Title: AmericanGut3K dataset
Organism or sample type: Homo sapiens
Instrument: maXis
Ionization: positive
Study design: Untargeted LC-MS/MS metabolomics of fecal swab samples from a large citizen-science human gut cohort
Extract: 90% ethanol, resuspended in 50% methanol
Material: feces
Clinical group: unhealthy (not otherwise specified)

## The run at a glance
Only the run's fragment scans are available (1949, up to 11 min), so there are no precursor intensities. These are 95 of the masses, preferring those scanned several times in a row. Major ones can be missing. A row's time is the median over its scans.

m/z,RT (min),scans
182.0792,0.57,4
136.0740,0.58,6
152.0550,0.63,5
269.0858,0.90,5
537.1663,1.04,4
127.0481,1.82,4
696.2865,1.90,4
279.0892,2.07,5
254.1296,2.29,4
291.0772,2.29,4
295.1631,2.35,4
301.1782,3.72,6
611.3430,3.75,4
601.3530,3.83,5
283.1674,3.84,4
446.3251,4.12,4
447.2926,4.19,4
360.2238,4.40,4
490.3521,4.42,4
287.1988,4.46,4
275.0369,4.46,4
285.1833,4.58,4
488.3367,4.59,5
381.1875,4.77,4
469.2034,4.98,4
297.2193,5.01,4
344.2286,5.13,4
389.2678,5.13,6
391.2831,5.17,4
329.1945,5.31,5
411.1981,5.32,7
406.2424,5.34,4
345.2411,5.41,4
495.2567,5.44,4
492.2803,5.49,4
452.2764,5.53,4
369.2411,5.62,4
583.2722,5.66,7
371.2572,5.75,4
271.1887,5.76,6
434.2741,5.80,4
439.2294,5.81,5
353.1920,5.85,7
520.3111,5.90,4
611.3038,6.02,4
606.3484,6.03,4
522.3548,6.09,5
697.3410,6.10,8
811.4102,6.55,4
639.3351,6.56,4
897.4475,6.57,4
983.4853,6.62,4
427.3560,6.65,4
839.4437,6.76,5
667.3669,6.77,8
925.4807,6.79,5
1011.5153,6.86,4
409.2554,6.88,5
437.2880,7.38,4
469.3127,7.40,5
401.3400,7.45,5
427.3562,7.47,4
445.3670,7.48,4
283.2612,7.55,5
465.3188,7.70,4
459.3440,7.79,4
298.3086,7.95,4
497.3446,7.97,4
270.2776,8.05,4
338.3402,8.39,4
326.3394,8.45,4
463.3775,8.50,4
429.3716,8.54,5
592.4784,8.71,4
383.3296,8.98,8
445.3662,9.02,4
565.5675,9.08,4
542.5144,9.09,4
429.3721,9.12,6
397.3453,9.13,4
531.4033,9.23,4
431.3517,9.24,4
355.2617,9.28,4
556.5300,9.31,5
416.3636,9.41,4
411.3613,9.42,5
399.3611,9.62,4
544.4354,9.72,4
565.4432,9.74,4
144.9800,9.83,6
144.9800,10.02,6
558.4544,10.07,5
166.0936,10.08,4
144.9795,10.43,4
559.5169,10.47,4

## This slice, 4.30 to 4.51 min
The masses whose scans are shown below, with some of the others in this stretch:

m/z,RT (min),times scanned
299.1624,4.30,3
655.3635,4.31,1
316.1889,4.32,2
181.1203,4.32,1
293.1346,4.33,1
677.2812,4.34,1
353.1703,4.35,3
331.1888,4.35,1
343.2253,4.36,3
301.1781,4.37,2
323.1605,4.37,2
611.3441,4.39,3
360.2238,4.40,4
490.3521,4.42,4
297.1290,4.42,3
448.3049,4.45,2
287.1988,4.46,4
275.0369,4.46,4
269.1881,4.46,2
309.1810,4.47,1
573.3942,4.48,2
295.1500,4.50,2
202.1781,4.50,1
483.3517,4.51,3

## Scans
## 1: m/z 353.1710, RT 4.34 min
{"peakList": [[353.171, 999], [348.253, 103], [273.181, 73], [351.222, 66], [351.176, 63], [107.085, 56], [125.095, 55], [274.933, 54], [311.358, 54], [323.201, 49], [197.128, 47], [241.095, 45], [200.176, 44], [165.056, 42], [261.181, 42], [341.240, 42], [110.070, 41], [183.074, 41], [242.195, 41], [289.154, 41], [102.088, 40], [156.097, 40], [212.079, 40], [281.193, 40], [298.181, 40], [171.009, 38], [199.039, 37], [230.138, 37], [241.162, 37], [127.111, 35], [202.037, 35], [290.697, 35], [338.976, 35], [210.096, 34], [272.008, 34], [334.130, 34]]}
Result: Ion formula C20H26NaO4+; adduct and structure open. This ion alone may not settle the call.

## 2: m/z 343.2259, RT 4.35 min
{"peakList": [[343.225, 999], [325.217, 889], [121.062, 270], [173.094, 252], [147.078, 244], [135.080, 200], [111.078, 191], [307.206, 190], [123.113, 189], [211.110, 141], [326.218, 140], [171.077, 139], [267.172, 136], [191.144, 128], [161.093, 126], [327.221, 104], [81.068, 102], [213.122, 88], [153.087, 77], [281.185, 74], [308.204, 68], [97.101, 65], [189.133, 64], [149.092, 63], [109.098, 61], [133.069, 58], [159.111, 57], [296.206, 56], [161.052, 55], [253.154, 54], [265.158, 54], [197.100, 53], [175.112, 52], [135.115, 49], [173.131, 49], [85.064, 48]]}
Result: Ion formula probably C22H31O3+. A better scan would help confirm this.

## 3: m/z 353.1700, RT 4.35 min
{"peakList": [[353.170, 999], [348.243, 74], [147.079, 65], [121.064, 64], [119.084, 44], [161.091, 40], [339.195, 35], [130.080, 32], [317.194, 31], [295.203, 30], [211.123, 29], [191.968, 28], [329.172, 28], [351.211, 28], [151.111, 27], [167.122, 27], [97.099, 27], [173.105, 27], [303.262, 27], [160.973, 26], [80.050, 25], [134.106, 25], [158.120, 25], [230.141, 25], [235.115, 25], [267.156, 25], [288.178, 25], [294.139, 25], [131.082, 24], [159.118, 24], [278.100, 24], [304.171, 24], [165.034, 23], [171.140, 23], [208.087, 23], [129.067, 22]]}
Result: Ion formula C20H26NaO4+; adduct and structure open. This ion alone may not settle the call.

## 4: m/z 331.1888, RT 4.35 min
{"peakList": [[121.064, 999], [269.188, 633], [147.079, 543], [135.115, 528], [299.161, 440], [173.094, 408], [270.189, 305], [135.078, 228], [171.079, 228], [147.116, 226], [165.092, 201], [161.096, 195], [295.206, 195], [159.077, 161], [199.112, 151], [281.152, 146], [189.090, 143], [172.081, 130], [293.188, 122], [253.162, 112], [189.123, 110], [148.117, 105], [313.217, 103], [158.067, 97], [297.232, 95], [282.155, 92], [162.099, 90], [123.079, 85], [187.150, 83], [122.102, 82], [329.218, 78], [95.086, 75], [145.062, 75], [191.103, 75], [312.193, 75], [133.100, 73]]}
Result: Likely formula C20H26O4 ([M+H]+, ion C20H27O4+). Confidence 0.91.
Fragment ions: 121.064 C8H9O+; 123.079 C8H11O+; 133.100 C10H13+ (loss of C10H14O4); 135.078 C9H11O+ (loss of C11H16O3); 135.115 C10H15+ (loss of C10H12O4); 145.062 C10H9O+ (loss of C10H18O3); 147.079 C10H11O+ (loss of C10H16O3); 147.116 C11H15+ (loss of C9H12O4); 159.077 C11H11O+ (loss of C9H16O3); 171.079 C12H11O+ (loss of C8H16O3); 173.094 C12H13O+ (loss of C8H14O3); 189.090 C12H13O2+ (loss of C8H14O2); 269.188 C19H25O+ (loss of CH2O3); 281.152 C19H21O2+; 299.161 C19H23O3+ (loss of CH4O)
Ranked candidates for C20H26O4 [M+H]+: CC12C=CC(=O)C=C1CCC1C2C(O)CC2(C)C(C(=O)O)CCC12 9%; CC12C=CC(=O)C=C1CCC1C2CCC2(C)C(OC(=O)O)CCC12 (in silico) 7%; CC12C=CC(=O)C=C1CCC1C2CCC2(C)C(C(=O)OO)CCC12 4%; COc1ccc2c(c1)CCC1C2CCC2(C)C(OC(=O)O)CCC12 (in silico) 3%; something else 77%

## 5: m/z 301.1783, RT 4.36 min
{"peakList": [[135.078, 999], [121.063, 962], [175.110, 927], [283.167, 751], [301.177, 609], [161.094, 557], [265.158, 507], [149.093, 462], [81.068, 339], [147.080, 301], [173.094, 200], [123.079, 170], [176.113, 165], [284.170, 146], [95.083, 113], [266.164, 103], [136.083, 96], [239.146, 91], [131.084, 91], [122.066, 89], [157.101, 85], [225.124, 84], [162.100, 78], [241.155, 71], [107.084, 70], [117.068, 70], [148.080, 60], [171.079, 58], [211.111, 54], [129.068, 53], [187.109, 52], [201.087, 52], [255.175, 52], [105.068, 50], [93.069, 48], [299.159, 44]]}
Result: Level 3: related to the [M+H-H2O]+ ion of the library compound, CC1CCC(C(C)CCC=C(CO)CO)c2cc(CO)cc(O)c21, with -CH4 (-16.0313 Da). That gives C19H25O3+. The formula is firmer than the structure.
Fragment ions: 81.068 C6H9+; 93.069 C7H9+; 105.068 C8H9+ (loss of C11H16O3); 107.084 C8H11+ (loss of C11H14O3); 117.068 C9H9+ (loss of C10H16O3); 121.063 C8H9O+ (loss of C11H16O2); 123.079 C8H11O+ (loss of C11H14O2); 135.078 C9H11O+ (loss of C10H14O2); 147.080 C10H11O+ (loss of C9H14O2); 161.094 C11H13O+ (loss of C8H12O2); 171.079 C12H11O+ (loss of C7H14O2); 173.094 C12H13O+ (loss of C7H12O2); 175.110 C12H15O+ (loss of C7H10O2); 187.109 C13H15O+ (loss of C6H10O2); 225.124 C16H17O+ (loss of C3H8O2); 283.167 C19H23O2+ (loss of H2O); 301.177 precursor

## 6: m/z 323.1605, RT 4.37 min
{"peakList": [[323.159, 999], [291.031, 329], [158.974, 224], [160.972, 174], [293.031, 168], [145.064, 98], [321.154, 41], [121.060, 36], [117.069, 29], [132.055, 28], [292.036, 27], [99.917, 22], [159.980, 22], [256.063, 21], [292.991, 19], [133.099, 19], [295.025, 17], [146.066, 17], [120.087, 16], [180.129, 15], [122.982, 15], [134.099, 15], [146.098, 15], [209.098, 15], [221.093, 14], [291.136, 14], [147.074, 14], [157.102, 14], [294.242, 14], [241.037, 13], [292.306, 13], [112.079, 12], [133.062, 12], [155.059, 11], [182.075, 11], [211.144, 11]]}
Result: Ion formula C19H24NaO3+; adduct and structure open. This ion alone may not settle the call.

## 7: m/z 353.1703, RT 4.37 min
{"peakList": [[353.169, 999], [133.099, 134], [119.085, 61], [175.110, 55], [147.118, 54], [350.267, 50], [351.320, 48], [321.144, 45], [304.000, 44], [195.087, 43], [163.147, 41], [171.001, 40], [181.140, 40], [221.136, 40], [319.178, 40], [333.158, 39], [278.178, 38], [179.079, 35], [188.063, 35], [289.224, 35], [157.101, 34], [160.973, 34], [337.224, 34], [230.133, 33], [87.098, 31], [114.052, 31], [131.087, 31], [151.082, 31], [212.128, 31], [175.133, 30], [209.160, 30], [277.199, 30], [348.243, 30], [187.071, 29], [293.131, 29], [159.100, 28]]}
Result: Elutes with scan 4, and together they fit one molecule, C20H26O4, as [M+H]+ there and [M+Na]+ here. From this scan alone: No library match. Formula: undetermined. Losses from the precursor: CH4O to 321.144. By mass alone: 163.147 C12H19+, 119.085 C9H11+.

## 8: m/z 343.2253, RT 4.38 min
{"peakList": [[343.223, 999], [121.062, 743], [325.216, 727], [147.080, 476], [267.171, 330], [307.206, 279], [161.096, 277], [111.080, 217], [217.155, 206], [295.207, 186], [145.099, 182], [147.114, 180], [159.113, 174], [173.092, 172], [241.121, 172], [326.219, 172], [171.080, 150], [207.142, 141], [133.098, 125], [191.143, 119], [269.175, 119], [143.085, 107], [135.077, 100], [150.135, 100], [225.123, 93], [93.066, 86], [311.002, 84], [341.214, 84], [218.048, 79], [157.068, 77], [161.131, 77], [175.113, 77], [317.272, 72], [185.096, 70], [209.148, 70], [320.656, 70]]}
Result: Ion formula probably C22H31O3+. A better scan would help confirm this.

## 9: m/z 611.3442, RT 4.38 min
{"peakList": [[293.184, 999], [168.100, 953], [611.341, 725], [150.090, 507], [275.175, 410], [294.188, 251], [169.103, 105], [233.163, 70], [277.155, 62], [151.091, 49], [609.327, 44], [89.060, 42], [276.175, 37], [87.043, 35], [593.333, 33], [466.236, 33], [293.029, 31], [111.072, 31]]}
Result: Likely formula C33H46N4O7 ([M+H]+, ion C33H47N4O7+). Confidence 0.81.
Fragment ions: 150.090 C9H12NO+; 168.100 C9H14NO2+; 233.163 C14H21N2O+; 275.175 C21H23+; 277.155 C20H21O+; 293.184 C16H25N2O3+; 611.341 precursor

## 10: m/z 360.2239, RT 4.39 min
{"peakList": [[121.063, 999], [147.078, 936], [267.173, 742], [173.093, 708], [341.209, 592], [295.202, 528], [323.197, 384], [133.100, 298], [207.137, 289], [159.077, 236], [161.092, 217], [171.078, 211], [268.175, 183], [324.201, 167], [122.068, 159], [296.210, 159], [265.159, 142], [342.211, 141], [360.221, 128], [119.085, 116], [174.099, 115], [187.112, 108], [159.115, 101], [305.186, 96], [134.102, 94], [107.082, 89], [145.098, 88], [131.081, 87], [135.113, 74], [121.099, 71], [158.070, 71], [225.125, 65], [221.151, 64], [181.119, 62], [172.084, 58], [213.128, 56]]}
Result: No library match. Candidate ion formulas, none certain: C20H30N3O3+ 0.39. By mass alone: 159.115 C12H15+, 133.100 C10H13+, 121.099 C9H13+, 119.085 C9H11+.

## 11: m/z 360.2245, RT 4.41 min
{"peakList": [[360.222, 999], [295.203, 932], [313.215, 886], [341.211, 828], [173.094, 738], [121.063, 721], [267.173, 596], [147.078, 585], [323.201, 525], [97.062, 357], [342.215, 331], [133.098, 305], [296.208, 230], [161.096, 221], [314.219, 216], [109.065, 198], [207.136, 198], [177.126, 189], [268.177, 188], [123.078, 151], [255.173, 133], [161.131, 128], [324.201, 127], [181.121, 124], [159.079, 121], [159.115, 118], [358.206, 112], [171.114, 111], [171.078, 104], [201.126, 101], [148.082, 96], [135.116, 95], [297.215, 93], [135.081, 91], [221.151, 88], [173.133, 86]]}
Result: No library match. Formula: undetermined. Losses from the precursor: 2 H2O to 324.201. By mass alone: 161.131 C12H17+, 159.115 C12H15+, 135.116 C10H15+, 109.065 C7H9O+.

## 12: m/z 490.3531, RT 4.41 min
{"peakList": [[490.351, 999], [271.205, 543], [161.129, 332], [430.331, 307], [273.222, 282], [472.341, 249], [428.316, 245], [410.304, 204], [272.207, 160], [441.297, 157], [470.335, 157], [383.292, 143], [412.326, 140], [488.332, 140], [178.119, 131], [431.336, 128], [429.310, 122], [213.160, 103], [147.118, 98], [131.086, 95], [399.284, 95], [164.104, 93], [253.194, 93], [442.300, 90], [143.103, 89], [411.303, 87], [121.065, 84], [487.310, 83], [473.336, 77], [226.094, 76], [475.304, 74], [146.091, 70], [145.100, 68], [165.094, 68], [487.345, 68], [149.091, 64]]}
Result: Ion formula probably C29H48NO5+. A better scan would help confirm this.

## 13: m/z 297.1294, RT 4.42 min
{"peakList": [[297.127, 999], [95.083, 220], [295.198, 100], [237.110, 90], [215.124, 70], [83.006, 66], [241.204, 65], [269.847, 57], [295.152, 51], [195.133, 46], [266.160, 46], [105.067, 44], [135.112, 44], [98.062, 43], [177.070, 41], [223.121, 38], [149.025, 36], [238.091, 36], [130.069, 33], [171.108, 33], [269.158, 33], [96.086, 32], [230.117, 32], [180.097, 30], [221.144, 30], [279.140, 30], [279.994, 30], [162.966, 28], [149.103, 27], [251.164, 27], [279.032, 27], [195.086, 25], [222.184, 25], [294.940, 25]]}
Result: Ion formula C13H22NaO6+; adduct and structure open. A better scan would help confirm this.

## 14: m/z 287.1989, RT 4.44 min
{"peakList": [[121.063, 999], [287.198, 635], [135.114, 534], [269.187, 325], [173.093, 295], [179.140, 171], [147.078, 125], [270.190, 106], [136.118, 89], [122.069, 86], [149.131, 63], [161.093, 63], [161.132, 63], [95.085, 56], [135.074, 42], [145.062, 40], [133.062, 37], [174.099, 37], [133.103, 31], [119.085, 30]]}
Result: Likely formula C19H26O2 ([M+H]+, ion C19H27O2+). Confidence 0.98.
Fragment ions: 95.085 C7H11+ (loss of C12H16O2); 121.063 C8H9O+ (loss of C11H18O); 135.114 C10H15+ (loss of C9H12O2); 147.078 C10H11O+ (loss of C9H16O); 149.131 C11H17+ (loss of C8H10O2); 173.093 C12H13O+ (loss of C7H14O); 179.140 C12H19O+ (loss of C7H8O); 269.187 C19H25O+ (loss of H2O); 287.198 precursor
Ranked candidates for C19H26O2 [M+H]+: Boldenone, CC12C=CC(=O)C=C1CCC1C2CCC2(C)C(O)CCC12 12%; CC12CCCC1C1CCC3=CC(=O)C=CC3(CO)C1CC2 6%; CC12CCC3C(CCC4=CC(=O)C=CC43C)C1CC(O)C2 4%; CC12C=CC(=O)C=C1CCC1C3CCCC3(CO)CCC12 4%; something else 74%

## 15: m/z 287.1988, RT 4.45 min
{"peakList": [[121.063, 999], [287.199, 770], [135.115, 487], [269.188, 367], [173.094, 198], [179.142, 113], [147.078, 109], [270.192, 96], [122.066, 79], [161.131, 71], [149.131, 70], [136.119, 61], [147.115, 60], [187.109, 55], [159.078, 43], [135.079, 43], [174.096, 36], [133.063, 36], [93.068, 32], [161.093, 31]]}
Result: Ion formula C19H27O2+; adduct and structure open. Confidence 1.00.
Fragment ions: 121.063 C8H9O+ (loss of C11H18O); 135.079 C9H11O+ (loss of C10H16O); 135.115 C10H15+ (loss of C9H12O2); 147.078 C10H11O+ (loss of C9H16O); 147.115 C11H15+ (loss of C8H12O2); 149.131 C11H17+ (loss of C8H10O2); 159.078 C11H11O+ (loss of C8H16O); 161.131 C12H17+ (loss of C7H10O2); 173.094 C12H13O+ (loss of C7H14O); 179.142 C12H19O+ (loss of C7H8O); 187.109 C13H15O+ (loss of C6H12O); 269.188 C19H25O+ (loss of H2O); 287.199 precursor

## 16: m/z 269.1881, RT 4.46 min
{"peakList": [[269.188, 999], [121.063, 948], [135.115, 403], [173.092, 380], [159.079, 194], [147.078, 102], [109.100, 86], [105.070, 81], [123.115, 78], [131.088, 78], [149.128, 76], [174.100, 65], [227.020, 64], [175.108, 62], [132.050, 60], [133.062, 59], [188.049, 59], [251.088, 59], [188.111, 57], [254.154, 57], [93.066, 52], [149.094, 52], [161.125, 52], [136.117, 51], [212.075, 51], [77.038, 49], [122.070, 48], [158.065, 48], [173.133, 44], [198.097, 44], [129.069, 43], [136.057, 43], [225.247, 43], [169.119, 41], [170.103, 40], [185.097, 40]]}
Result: Elutes with scan 14, and together they fit one molecule, C19H26O2, as [M+H]+ there and [M+H-H2O]+ here. The ion is then C19H25O+.
Fragment ions: 77.038 C6H5+ (loss of C13H20O); 105.070 C8H9+ (loss of C11H16O); 109.100 C8H13+ (loss of C11H12O); 121.063 C8H9O+ (loss of C11H16); 123.115 C9H15+ (loss of C10H10O); 129.069 C10H9+ (loss of C9H16O); 133.062 C9H9O+ (loss of C10H16); 135.115 C10H15+ (loss of C9H10O); 147.078 C10H11O+ (loss of C9H14); 149.094 C10H13O+ (loss of C9H12); 159.079 C11H11O+ (loss of C8H14); 269.188 precursor
Ranked candidates: Boldenone, CC12C=CC(=O)C=C1CCC1C2CCC2(C)C(O)CCC12 as [M+H-H2O]+ 26%; COc1ccc2c(c1)CCC1C2CCC2(C)C(O)CCC12 as [M+H-H2O]+ 4%; COc1ccc2c(c1)CCC1C2CCC2(C)C=CCC12 as [M+H]+ 3%; something else 67%

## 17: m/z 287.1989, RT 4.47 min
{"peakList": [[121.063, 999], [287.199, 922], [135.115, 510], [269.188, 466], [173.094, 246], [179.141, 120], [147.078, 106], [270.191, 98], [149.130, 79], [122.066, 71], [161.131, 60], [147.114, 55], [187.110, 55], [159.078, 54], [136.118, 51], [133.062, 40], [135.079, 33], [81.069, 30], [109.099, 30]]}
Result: Ion formula C19H27O2+; adduct and structure open. Confidence 1.00.
Fragment ions: 121.063 C8H9O+ (loss of C11H18O); 133.062 C9H9O+ (loss of C10H18O); 135.115 C10H15+ (loss of C9H12O2); 147.078 C10H11O+ (loss of C9H16O); 147.114 C11H15+ (loss of C8H12O2); 149.130 C11H17+ (loss of C8H10O2); 159.078 C11H11O+ (loss of C8H16O); 161.131 C12H17+ (loss of C7H10O2); 173.094 C12H13O+ (loss of C7H14O); 179.141 C12H19O+ (loss of C7H8O); 187.110 C13H15O+ (loss of C6H12O); 269.188 C19H25O+ (loss of H2O); 287.199 precursor

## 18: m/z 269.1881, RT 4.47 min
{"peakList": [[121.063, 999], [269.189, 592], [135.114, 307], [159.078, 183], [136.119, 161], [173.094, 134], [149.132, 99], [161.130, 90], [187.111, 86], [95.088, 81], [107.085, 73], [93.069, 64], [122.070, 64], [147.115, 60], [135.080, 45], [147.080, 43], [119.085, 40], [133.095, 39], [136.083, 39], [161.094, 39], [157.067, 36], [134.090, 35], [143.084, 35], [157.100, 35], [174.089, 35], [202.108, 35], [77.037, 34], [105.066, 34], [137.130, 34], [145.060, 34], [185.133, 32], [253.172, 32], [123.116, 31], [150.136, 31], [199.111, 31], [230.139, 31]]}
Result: Appears at about the same time as scan 14, and together they fit one molecule, C19H26O2, as [M+H]+ there and [M+H-H2O]+ here. That would make the ion C19H25O+.
Fragment ions: 93.069 C7H9+ (loss of C12H16O); 107.085 C8H11+ (loss of C11H14O); 119.085 C9H11+ (loss of C10H14O); 121.063 C8H9O+ (loss of C11H16); 135.080 C9H11O+ (loss of C10H14); 147.080 C10H11O+ (loss of C9H14); 147.115 C11H15+ (loss of C8H10O); 149.132 C11H17+ (loss of C8H8O); 159.078 C11H11O+ (loss of C8H14); 161.130 C12H17+ (loss of C7H8O); 173.094 C12H13O+ (loss of C7H12); 187.111 C13H15O+ (loss of C6H10); 269.189 precursor
Ranked candidates: CC12CCC=C1C1CCC3=CC(=O)C=CC3(C)C1CC2 as [M+H]+ (in silico) 9%; Boldenone, CC12C=CC(=O)C=C1CCC1C2CCC2(C)C(O)CCC12 as [M+H-H2O]+ 9%; CC12C=CC(=O)C=C1CCC1C2CCC23CC2CCC13 as [M+H]+ (in silico) 3%; something else 79%

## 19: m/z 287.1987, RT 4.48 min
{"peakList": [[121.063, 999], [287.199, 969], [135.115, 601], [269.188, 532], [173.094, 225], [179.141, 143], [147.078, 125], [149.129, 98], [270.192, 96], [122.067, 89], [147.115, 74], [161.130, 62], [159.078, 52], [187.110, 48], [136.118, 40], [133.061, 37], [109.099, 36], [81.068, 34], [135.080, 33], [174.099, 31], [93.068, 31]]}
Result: Ion formula C19H27O2+; adduct and structure open. Confidence 1.00.
Fragment ions: 121.063 C8H9O+ (loss of C11H18O); 135.115 C10H15+ (loss of C9H12O2); 147.078 C10H11O+ (loss of C9H16O); 147.115 C11H15+ (loss of C8H12O2); 159.078 C11H11O+ (loss of C8H16O); 161.130 C12H17+ (loss of C7H10O2); 173.094 C12H13O+ (loss of C7H14O); 179.141 C12H19O+ (loss of C7H8O); 187.110 C13H15O+ (loss of C6H12O); 269.188 C19H25O+ (loss of H2O); 287.199 precursor

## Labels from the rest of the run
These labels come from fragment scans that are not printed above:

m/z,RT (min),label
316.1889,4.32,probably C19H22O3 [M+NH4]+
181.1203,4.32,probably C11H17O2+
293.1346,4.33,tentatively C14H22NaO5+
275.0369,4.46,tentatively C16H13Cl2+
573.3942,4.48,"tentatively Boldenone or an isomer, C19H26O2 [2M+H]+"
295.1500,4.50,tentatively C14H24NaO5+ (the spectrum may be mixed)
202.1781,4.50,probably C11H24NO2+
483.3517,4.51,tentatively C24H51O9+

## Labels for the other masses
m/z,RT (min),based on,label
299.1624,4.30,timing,probably [M+H]+ of the molecule that gives 316.1889 (C19H22O3)
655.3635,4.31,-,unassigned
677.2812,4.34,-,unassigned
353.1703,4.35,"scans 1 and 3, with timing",probably [M+Na]+ of the molecule that gives 331.1888 (C20H26O4)
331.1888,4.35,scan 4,probably C20H26O4 [M+H]+
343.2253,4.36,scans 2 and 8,tentatively C22H31O3+
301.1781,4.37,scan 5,C19H25O3+
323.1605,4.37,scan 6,probably C19H24NaO3+
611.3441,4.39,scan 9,probably C33H46N4O7 [M+H]+
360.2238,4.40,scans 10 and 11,unassigned
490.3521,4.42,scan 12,tentatively C29H48NO5+
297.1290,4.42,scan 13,probably C13H22NaO6+
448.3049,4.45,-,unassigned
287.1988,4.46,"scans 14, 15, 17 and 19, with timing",probably [M+H]+ of the molecule that gives 573.3942 (tentatively Boldenone or an isomer)
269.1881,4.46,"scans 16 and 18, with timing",probably [M+H-H2O]+ of the molecule that gives 573.3942 (tentatively Boldenone or an isomer)
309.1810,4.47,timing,probably [M+Na]+ of the molecule that gives 573.3942 (tentatively Boldenone or an isomer)

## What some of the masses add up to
- At 4.32 min, 2 masses probably come from one molecule, C19H22O3: 316.1889 [M+NH4]+ and 299.1624 [M+H]+.
- At 4.35 min, 2 masses probably come from one molecule, C20H26O4: 331.1888 [M+H]+ and 353.1703 [M+Na]+.
- At 4.48 min, 4 masses probably come from one molecule, tentatively Boldenone or an isomer (C19H26O2): 573.3942 [2M+H]+, 287.1988 [M+H]+, 309.1810 [M+Na]+ and 269.1881 [M+H-H2O]+.